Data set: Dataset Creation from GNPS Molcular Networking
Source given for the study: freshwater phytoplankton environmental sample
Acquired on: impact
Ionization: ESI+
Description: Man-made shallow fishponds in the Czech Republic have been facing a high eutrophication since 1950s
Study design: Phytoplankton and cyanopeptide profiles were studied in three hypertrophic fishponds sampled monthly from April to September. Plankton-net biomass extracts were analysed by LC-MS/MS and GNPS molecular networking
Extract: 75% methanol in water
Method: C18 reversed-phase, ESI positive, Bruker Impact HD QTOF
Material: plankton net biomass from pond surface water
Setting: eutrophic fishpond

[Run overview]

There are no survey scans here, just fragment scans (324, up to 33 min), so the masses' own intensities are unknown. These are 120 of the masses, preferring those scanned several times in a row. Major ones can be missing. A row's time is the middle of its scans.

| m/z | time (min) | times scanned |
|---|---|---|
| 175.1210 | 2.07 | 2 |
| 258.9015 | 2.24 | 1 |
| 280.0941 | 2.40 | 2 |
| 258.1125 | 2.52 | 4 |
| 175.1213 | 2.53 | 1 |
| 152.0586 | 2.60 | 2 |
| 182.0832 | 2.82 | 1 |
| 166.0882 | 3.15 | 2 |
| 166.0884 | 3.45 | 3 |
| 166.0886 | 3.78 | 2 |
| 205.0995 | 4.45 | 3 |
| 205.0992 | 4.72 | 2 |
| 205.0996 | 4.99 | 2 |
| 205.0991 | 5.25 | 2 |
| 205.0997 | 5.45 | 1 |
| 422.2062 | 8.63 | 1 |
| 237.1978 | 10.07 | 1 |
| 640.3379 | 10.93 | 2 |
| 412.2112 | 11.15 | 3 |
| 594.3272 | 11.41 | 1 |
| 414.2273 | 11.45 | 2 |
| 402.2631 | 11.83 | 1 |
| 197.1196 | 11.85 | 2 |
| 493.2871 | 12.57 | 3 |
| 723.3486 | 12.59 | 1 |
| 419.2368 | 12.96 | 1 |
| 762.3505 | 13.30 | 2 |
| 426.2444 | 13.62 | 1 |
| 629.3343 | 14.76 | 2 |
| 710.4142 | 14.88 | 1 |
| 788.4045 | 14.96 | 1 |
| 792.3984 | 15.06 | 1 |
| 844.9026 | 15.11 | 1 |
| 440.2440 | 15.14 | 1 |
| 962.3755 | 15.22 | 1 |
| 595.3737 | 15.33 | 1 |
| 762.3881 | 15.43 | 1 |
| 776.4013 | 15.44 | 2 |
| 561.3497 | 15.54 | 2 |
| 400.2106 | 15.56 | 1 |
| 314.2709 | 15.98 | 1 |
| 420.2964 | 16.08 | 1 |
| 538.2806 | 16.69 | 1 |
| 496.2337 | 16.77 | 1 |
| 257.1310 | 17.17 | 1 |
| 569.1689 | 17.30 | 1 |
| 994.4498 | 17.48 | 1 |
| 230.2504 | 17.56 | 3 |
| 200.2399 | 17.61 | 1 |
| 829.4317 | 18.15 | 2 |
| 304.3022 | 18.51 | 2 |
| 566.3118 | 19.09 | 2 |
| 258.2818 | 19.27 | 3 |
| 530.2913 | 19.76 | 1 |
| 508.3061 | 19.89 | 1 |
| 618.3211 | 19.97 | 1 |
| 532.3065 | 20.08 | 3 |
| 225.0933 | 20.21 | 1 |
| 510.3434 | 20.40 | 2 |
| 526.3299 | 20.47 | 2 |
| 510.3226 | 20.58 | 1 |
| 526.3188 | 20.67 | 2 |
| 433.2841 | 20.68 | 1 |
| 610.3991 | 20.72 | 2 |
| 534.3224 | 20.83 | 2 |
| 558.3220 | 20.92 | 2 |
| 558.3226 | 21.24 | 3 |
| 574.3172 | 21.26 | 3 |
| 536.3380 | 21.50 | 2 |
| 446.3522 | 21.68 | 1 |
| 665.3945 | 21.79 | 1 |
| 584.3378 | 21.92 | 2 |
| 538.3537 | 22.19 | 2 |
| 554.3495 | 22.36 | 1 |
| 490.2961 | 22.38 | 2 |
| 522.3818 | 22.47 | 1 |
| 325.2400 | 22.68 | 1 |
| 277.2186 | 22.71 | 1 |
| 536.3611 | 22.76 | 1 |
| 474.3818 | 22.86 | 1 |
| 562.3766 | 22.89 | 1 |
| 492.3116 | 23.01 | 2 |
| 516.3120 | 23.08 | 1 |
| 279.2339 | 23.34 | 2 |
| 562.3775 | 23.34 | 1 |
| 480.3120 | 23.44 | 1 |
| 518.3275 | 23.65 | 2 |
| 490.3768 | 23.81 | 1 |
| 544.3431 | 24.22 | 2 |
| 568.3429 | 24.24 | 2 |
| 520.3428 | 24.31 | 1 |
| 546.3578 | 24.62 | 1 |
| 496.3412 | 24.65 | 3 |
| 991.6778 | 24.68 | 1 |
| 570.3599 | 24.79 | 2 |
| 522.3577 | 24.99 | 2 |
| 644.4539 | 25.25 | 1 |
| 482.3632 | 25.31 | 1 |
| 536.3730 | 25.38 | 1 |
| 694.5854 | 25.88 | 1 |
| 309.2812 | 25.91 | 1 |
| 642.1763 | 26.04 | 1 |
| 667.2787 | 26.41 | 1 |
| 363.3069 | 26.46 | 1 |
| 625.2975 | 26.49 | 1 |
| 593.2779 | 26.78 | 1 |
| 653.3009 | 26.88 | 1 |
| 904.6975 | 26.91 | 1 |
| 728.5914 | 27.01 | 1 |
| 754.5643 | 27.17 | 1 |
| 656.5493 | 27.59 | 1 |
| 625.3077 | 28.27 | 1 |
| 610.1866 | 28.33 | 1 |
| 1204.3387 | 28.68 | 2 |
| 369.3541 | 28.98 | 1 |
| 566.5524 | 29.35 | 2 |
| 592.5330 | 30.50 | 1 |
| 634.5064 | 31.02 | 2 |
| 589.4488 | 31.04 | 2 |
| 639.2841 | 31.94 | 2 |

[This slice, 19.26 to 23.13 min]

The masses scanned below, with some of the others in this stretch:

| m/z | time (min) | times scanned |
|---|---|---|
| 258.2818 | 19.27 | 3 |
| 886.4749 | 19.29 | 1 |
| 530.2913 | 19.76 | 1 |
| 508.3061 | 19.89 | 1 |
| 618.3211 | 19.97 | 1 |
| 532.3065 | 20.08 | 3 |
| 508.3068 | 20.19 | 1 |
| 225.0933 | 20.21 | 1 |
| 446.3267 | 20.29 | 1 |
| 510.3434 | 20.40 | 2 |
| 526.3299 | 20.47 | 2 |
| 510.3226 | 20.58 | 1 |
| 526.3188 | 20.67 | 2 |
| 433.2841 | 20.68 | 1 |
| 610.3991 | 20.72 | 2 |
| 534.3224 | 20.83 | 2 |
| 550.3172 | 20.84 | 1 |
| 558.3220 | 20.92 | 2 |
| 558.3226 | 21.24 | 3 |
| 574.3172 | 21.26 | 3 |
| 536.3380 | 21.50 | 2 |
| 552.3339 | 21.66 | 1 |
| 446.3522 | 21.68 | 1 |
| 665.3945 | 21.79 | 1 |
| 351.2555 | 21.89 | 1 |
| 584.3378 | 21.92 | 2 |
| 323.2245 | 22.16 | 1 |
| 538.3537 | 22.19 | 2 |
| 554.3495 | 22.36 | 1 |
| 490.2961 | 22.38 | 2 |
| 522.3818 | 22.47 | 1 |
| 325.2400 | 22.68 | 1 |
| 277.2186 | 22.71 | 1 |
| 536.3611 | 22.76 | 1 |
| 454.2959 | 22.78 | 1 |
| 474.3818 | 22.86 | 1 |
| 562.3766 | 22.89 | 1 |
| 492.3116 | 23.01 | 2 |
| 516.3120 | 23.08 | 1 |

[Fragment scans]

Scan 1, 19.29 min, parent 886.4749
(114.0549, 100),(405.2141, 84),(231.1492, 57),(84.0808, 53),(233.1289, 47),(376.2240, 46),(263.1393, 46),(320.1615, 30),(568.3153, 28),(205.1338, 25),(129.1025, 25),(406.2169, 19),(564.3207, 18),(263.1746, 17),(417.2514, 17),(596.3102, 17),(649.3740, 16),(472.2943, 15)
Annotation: Small ions: 129.1025 C6H13N2O+, 114.0549 C5H8NO2+, 84.0808 C5H10N+. Often a marker: 84.0808 (lysine or pipecolate immonium); isomers are possible.

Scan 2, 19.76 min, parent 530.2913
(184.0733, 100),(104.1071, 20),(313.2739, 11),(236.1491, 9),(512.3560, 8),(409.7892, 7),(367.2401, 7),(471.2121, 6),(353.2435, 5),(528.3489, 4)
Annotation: Tentative composition C26H45NO8P+.
Peak assignments: 104.1071 C5H14NO+; 184.0733 C5H15NO4P+; 236.1491 C10H22NO5+; 313.2739 C19H37O3+; 367.2401 C21H36O3P+

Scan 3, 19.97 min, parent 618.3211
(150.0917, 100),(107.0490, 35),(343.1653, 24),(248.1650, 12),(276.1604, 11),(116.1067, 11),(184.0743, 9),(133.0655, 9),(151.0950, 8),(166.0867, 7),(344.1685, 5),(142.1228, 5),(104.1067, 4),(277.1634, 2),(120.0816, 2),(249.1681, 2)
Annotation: [M+H]+ of C35H43N3O7; a weak lead is Spiroidesin, CCCCCC(=O)NC(CCc1ccc(O)cc1)C(=O)NC(CCc1ccc(O)cc1)C(=O)NC(Cc1ccccc1)C(=O)O or something close to it. Likely class: Carboxylic acids and derivatives.
Peak assignments: 104.1067 C5H14NO+; 107.0490 C7H7O+; 116.1067 C6H14NO+; 133.0655 C9H9O+; 142.1228 C8H16NO+; 150.0917 C9H12NO+; 166.0867 C9H12NO2+; 248.1650 C15H22NO2+; 276.1604 C16H22NO3+; 343.1653 C19H23N2O4+

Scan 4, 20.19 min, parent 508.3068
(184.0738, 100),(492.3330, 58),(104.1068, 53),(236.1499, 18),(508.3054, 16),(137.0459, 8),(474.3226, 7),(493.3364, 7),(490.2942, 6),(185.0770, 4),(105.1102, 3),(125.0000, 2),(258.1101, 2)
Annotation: A weak lead: LPC 16:2;O, C24H46NO8P, [M+H]+.
Peak assignments: 104.1068 C5H14NO+; 184.0738 C5H15NO4P+; 236.1499 C10H22NO5+; 490.2942 C24H45NO7P+ loss of H2O; 508.3054 precursor

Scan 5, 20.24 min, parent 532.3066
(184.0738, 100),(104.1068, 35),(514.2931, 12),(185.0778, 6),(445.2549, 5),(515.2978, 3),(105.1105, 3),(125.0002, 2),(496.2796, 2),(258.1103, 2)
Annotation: Probably PC 18:3, C26H46NO8P, as [M+H]+.
Peak assignments: 104.1068 C5H14NO+; 184.0738 C5H15NO4P+; 514.2931 C26H45NO7P+ loss of H2O

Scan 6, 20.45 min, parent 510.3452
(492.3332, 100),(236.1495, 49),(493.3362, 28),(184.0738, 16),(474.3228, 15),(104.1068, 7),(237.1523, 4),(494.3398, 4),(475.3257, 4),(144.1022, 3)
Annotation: C28H48NO7+; most likely C28H47NO7 as [M+H]+. No structure assigned.
Peak assignments: 104.1068 C5H14NO+; 236.1495 C10H22NO5+; 474.3228 C28H44NO5+ loss of 2 H2O; 492.3332 C28H46NO6+ loss of H2O

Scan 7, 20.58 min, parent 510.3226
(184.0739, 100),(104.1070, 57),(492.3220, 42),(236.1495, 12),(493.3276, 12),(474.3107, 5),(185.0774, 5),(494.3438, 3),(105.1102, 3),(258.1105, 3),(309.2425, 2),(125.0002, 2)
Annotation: A weak lead: LPC 16:1;O, C24H48NO8P, [M+H]+.
Peak assignments: 104.1070 C5H14NO+; 184.0739 C5H15NO4P+; 236.1495 C10H22NO5+

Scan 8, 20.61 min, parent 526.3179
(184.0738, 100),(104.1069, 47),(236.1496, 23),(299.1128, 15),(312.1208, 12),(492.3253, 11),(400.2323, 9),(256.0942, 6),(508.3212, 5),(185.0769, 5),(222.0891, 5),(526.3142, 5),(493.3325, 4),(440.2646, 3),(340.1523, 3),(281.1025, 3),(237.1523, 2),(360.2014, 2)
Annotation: A weak lead: PC 16:0;O, C24H48NO9P, [M+H]+.
Peak assignments: 104.1069 C5H14NO+; 184.0738 C5H15NO4P+; 222.0891 C8H17NO4P+; 236.1496 C10H22NO5+; 256.0942 C8H19NO6P+; 312.1208 C11H23NO7P+; 526.3142 precursor

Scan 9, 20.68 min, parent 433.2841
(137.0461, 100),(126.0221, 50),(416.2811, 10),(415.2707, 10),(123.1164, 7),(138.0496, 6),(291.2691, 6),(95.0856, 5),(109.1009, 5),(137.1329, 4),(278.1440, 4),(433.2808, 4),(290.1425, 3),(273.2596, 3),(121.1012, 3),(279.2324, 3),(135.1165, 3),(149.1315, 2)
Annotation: Small ions: 137.0461 C5H5N4O+, 123.1164 C9H15+, 109.1009 C8H13+, 95.0856 C7H11+.

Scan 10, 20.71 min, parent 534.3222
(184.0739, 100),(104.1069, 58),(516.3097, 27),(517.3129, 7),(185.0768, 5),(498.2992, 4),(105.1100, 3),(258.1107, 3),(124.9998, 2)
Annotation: Probably PC 18:2, C26H48NO8P, as [M+H]+.
Peak assignments: 104.1069 C5H14NO+; 184.0739 C5H15NO4P+; 516.3097 C26H47NO7P+ loss of H2O

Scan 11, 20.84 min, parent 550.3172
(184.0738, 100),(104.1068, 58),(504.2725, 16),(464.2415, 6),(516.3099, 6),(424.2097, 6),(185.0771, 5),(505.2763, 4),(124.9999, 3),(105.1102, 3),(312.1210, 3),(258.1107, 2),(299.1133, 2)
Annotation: C26H49NO9P+; most likely C26H48NO9P as [M+H]+. No structure assigned. Likely class: Glycerophospholipids.
Peak assignments: 104.1068 C5H14NO+; 184.0738 C5H15NO4P+; 424.2097 C18H35NO8P+; 464.2415 C21H39NO8P+ loss of C5H10O; 504.2725 C24H43NO8P+ loss of C2H6O

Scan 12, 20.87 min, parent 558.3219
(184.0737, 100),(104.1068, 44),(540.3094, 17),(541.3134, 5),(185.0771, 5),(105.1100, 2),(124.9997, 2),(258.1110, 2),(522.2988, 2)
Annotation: A weak lead: LPC 20:5;O, C28H48NO8P, [M+H]+.
Peak assignments: 104.1068 C5H14NO+; 184.0737 C5H15NO4P+; 540.3094 C28H47NO7P+ loss of H2O

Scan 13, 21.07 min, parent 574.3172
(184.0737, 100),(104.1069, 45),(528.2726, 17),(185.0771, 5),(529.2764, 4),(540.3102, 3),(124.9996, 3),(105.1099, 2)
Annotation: C28H49NO9P+; most likely C28H48NO9P as [M+H]+. No structure assigned.
Peak assignments: 104.1069 C5H14NO+; 184.0737 C5H15NO4P+; 528.2726 C26H43NO8P+ loss of C2H6O

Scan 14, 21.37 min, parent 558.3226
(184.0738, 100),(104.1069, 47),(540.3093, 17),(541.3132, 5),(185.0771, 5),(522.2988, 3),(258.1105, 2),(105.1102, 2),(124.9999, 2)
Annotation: A weak lead: LPC 20:5;O, C28H48NO8P, [M+H]+.
Peak assignments: 104.1069 C5H14NO+; 184.0738 C5H15NO4P+; 540.3093 C28H47NO7P+ loss of H2O

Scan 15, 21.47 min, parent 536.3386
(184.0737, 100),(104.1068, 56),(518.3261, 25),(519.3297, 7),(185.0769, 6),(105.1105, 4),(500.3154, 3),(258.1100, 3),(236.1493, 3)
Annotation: C26H51NO8P+; most likely C26H50NO8P as [M+H]+. No structure assigned. Likely class: Glycerophospholipids.
Peak assignments: 104.1068 C5H14NO+; 184.0737 C5H15NO4P+; 518.3261 C26H49NO7P+ loss of H2O

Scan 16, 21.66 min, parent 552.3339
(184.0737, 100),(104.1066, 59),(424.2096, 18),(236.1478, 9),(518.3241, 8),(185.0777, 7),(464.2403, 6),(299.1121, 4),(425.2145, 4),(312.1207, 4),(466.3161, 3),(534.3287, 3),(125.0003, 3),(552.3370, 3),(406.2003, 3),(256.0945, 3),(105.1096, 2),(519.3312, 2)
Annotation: A weak lead: LPC 18:2;O2, C26H50NO9P, [M+H]+.
Peak assignments: 104.1066 C5H14NO+; 184.0737 C5H15NO4P+; 312.1207 C11H23NO7P+; 424.2096 C18H35NO8P+; 464.2403 C21H39NO8P+ loss of C5H12O

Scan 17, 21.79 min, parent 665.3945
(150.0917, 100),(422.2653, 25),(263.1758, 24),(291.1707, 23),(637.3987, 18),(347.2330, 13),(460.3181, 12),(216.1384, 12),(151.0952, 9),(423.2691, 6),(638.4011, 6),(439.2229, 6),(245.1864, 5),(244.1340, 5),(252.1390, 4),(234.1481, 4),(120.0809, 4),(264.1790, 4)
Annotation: C37H53N4O7+; most likely C37H52N4O7 as [M+H]+. No structure assigned. Likely class: Peptidomimetics.
Peak assignments: 120.0809 C8H10N+; 150.0917 C9H12NO+; 216.1384 C14H18NO+; 234.1481 C14H20NO2+; 244.1340 C15H18NO2+; 245.1864 C12H25N2O3+; 252.1390 C17H18NO+; 263.1758 C15H23N2O2+; 291.1707 C16H23N2O3+; 347.2330 C20H31N2O3+; 422.2653 C22H36N3O5+; 439.2229 C25H31N2O5+; 460.3181 C26H42N3O4+; 637.3987 C36H53N4O6+ loss of CO

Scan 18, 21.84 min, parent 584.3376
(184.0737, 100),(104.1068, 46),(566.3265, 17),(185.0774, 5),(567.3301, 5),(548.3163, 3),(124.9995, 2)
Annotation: C30H51NO8P+; most likely C30H50NO8P as [M+H]+. No structure assigned. Likely class: Glycerophospholipids.
Peak assignments: 104.1068 C5H14NO+; 184.0737 C5H15NO4P+; 566.3265 C30H49NO7P+ loss of H2O

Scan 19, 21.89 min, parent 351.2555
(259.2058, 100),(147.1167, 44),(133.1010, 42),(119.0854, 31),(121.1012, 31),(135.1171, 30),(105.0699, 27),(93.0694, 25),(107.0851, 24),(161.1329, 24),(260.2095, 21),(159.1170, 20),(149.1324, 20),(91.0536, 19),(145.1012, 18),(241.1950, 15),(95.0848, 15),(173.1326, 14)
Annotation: Ion formula C21H35O4+; adduct and structure open.
Peak assignments: 91.0536 C7H7+; 93.0694 C7H9+; 95.0848 C7H11+; 105.0699 C8H9+; 107.0851 C8H11+; 119.0854 C9H11+; 121.1012 C9H13+; 133.1010 C10H13+; 135.1171 C10H15+; 145.1012 C11H13+; 147.1167 C11H15+; 149.1324 C11H17+; 159.1170 C12H15+; 161.1329 C12H17+; 173.1326 C13H17+; 241.1950 C18H25+; 259.2058 C18H27O+ loss of C3H8O3

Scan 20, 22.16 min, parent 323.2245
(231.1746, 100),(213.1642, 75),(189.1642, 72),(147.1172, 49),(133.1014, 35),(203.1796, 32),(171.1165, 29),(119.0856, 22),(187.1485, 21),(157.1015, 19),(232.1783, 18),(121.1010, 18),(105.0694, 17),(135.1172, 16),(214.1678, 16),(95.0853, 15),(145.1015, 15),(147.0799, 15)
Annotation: Ion formula C19H31O4+; adduct and structure open.
Peak assignments: 95.0853 C7H11+; 105.0694 C8H9+; 119.0856 C9H11+; 121.1010 C9H13+; 133.1014 C10H13+; 135.1172 C10H15+; 145.1015 C11H13+; 147.0799 C10H11O+; 147.1172 C11H15+; 157.1015 C12H13+; 171.1165 C13H15+; 187.1485 C14H19+; 189.1642 C14H21+; 203.1796 C15H23+; 213.1642 C16H21+; 231.1746 C16H23O+ loss of C3H8O3

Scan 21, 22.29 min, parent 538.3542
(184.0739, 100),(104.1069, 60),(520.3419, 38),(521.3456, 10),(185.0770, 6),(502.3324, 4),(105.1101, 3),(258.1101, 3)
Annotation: Probably LPC 18:1;O, C26H52NO8P, as [M+H]+.
Peak assignments: 104.1069 C5H14NO+; 184.0739 C5H15NO4P+; 520.3419 C26H51NO7P+ loss of H2O

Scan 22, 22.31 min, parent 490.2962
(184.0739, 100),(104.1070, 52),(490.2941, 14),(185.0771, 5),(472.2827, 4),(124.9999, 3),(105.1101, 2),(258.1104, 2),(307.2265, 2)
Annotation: lysophosphatidylcholine; LPC 16:3; C24H44NO7P; [M+H]+.
Peak assignments: 104.1070 C5H14NO+; 184.0739 C5H15NO4P+; 472.2827 C24H43NO6P+ loss of H2O; 490.2941 precursor

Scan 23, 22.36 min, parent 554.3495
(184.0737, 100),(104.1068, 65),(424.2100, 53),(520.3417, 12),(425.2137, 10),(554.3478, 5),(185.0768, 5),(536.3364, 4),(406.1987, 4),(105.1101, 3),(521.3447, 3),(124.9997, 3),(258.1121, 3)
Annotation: A weak lead: PC 18:0;O, C26H52NO9P, [M+H]+.
Peak assignments: 104.1068 C5H14NO+; 184.0737 C5H15NO4P+; 424.2100 C18H35NO8P+; 536.3364 C26H51NO8P+ loss of H2O; 554.3478 precursor

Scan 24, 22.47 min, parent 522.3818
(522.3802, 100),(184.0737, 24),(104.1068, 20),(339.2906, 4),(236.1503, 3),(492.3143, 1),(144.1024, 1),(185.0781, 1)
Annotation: LDGTS 20:4, C30H51NO6, [M+H]+; lyso-DGTS or lyso-DGTA betaine lipid by its class-specific fragments. The chain is known only by its carbons and double bonds.
Peak assignments: 144.1024 C7H14NO2+; 236.1503 C10H22NO5+; 339.2906 C21H39O3+; 522.3802 precursor

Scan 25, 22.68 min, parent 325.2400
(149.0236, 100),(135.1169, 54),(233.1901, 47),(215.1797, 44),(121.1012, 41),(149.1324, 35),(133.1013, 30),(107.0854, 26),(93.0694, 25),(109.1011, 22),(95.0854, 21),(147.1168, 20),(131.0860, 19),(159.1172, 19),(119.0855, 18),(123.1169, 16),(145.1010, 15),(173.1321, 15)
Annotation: Ion formula C19H33O4+; adduct and structure open.
Peak assignments: 93.0694 C7H9+; 95.0854 C7H11+; 107.0854 C8H11+; 109.1011 C8H13+; 119.0855 C9H11+; 121.1012 C9H13+; 123.1169 C9H15+; 131.0860 C10H11+; 133.1013 C10H13+; 135.1169 C10H15+; 145.1010 C11H13+; 147.1168 C11H15+; 149.1324 C11H17+; 159.1172 C12H15+; 173.1321 C13H17+; 215.1797 C16H23+; 233.1901 C16H25O+ loss of C3H8O3

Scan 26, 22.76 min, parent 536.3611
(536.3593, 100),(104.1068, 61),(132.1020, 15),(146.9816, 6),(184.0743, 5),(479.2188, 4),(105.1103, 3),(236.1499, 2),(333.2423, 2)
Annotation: Likely LDGCC 20:5, CCC=CCC=CCC=CCC=CCC=CCCCC(=O)OCC(O)COC(OCC[N+](C)(C)C)C(=O)[O-] or a close isomer (C30H49NO7, [M+H]+). A better scan would help confirm this.
Peak assignments: 104.1068 C5H14NO+; 132.1020 C6H14NO2+; 536.3593 precursor

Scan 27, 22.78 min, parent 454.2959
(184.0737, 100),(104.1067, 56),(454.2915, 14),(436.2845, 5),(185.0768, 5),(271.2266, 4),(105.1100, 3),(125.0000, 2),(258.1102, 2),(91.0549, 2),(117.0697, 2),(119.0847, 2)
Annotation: Level 3: LPC 13:0 | C21H44NO7P | [M+H]+.
Peak assignments: 104.1067 C5H14NO+; 184.0737 C5H15NO4P+; 271.2266 C16H31O3+; 454.2915 precursor

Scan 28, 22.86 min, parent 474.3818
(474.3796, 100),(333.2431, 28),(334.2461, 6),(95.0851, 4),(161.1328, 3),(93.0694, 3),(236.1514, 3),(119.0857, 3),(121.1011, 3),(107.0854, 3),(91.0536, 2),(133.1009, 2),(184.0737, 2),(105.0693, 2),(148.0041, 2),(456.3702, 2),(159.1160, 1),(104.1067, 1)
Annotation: Candidate ion formulas, none certain: C26H52NO6+ 0.82. Top candidate: [M+H]+ of C26H51NO6. If C26H52NO6+: assigned ions: 456.3702 C26H50NO5+, 161.1328 C12H17+, 159.1160 C12H15+, 133.1009 C10H13+, 121.1011 C9H13+, 119.0857 C9H11+, 107.0854 C8H11+, 105.0693 C8H9+, 104.1067 C5H14NO+, 95.0851 C7H11+, 93.0694 C7H9+, 91.0536 C7H7+.

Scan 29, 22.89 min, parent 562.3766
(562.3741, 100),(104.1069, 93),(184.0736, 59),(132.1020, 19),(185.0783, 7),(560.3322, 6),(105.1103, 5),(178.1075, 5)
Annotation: Small ions: 132.1020 C6H14NO2+, 104.1069 C5H14NO+. Often a marker: 104.1069 (choline); isomers are possible. Candidate ion formulas, none certain: C32H52NO7+ 0.40.

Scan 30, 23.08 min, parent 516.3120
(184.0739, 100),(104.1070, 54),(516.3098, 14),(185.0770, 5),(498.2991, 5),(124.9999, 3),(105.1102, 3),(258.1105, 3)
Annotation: Level 3: LPC 18:4 | C26H46NO7P | [M+H]+.
Peak assignments: 104.1070 C5H14NO+; 184.0739 C5H15NO4P+; 498.2991 C26H45NO6P+ loss of H2O; 516.3098 precursor

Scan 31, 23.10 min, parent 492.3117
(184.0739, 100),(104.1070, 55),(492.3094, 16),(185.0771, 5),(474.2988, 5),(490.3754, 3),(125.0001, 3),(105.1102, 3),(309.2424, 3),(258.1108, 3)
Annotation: lysophosphatidylcholine; LPC 16:2; C24H46NO7P; [M+H]+. Double-bond position and branching are not determined.
Peak assignments: 104.1070 C5H14NO+; 184.0739 C5H15NO4P+; 474.2988 C24H45NO6P+ loss of H2O; 492.3094 precursor

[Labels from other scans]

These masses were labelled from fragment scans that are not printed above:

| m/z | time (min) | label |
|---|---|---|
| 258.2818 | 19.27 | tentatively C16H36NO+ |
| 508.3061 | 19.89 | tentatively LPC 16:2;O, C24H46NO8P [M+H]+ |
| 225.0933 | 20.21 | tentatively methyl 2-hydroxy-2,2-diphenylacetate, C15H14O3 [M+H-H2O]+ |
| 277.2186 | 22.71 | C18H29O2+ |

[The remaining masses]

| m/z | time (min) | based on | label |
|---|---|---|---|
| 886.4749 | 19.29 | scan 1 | not assigned |
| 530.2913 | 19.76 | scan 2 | tentatively C26H45NO8P+ |
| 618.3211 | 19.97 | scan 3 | tentatively Spiroidesin or an isomer, C35H43N3O7 [M+H]+ |
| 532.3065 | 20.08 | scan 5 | likely PC 18:3, C26H46NO8P [M+H]+ |
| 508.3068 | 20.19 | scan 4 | tentatively LPC 16:2;O, C24H46NO8P [M+H]+ |
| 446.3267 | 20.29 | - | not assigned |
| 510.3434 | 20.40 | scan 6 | probably C28H47NO7 [M+H]+ |
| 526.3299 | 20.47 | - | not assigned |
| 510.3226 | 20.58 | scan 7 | tentatively LPC 16:1;O, C24H48NO8P [M+H]+ |
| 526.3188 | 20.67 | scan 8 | tentatively PC 16:0;O, C24H48NO9P [M+H]+ |
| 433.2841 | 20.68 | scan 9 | not assigned |
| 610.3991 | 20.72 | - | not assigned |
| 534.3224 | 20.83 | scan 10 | likely PC 18:2, C26H48NO8P [M+H]+ |
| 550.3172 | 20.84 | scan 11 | probably C26H48NO9P [M+H]+ |
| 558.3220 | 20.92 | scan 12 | tentatively LPC 20:5;O, C28H48NO8P [M+H]+ |
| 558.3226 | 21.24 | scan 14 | tentatively LPC 20:5;O, C28H48NO8P [M+H]+ |
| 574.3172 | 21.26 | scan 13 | probably C28H48NO9P [M+H]+ |
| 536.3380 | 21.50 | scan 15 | probably C26H50NO8P [M+H]+ |
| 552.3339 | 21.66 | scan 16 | tentatively LPC 18:2;O2, C26H50NO9P [M+H]+ |
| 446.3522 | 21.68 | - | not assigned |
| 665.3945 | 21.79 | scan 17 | probably C37H52N4O7 [M+H]+ |
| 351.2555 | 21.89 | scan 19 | C21H35O4+ |
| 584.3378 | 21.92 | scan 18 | probably C30H50NO8P [M+H]+ |
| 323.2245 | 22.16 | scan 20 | C19H31O4+ |
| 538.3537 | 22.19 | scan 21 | likely LPC 18:1;O, C26H52NO8P [M+H]+ |
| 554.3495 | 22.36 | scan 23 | tentatively PC 18:0;O, C26H52NO9P [M+H]+ |
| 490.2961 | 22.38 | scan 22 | LPC 16:3, C24H44NO7P [M+H]+ |
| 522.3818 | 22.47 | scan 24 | LDGTS 20:4, C30H51NO6 [M+H]+ |
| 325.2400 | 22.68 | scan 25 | C19H33O4+ |
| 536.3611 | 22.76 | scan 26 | likely LDGCC 20:5 or an isomer, C30H49NO7 [M+H]+ |
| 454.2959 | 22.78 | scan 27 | LPC 13:0, C21H44NO7P [M+H]+ |
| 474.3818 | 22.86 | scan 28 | not assigned |
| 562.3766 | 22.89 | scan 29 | not assigned |
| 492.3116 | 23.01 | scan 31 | LPC 16:2, C24H46NO7P [M+H]+ |
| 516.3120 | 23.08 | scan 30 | LPC 18:4, C26H46NO7P [M+H]+ |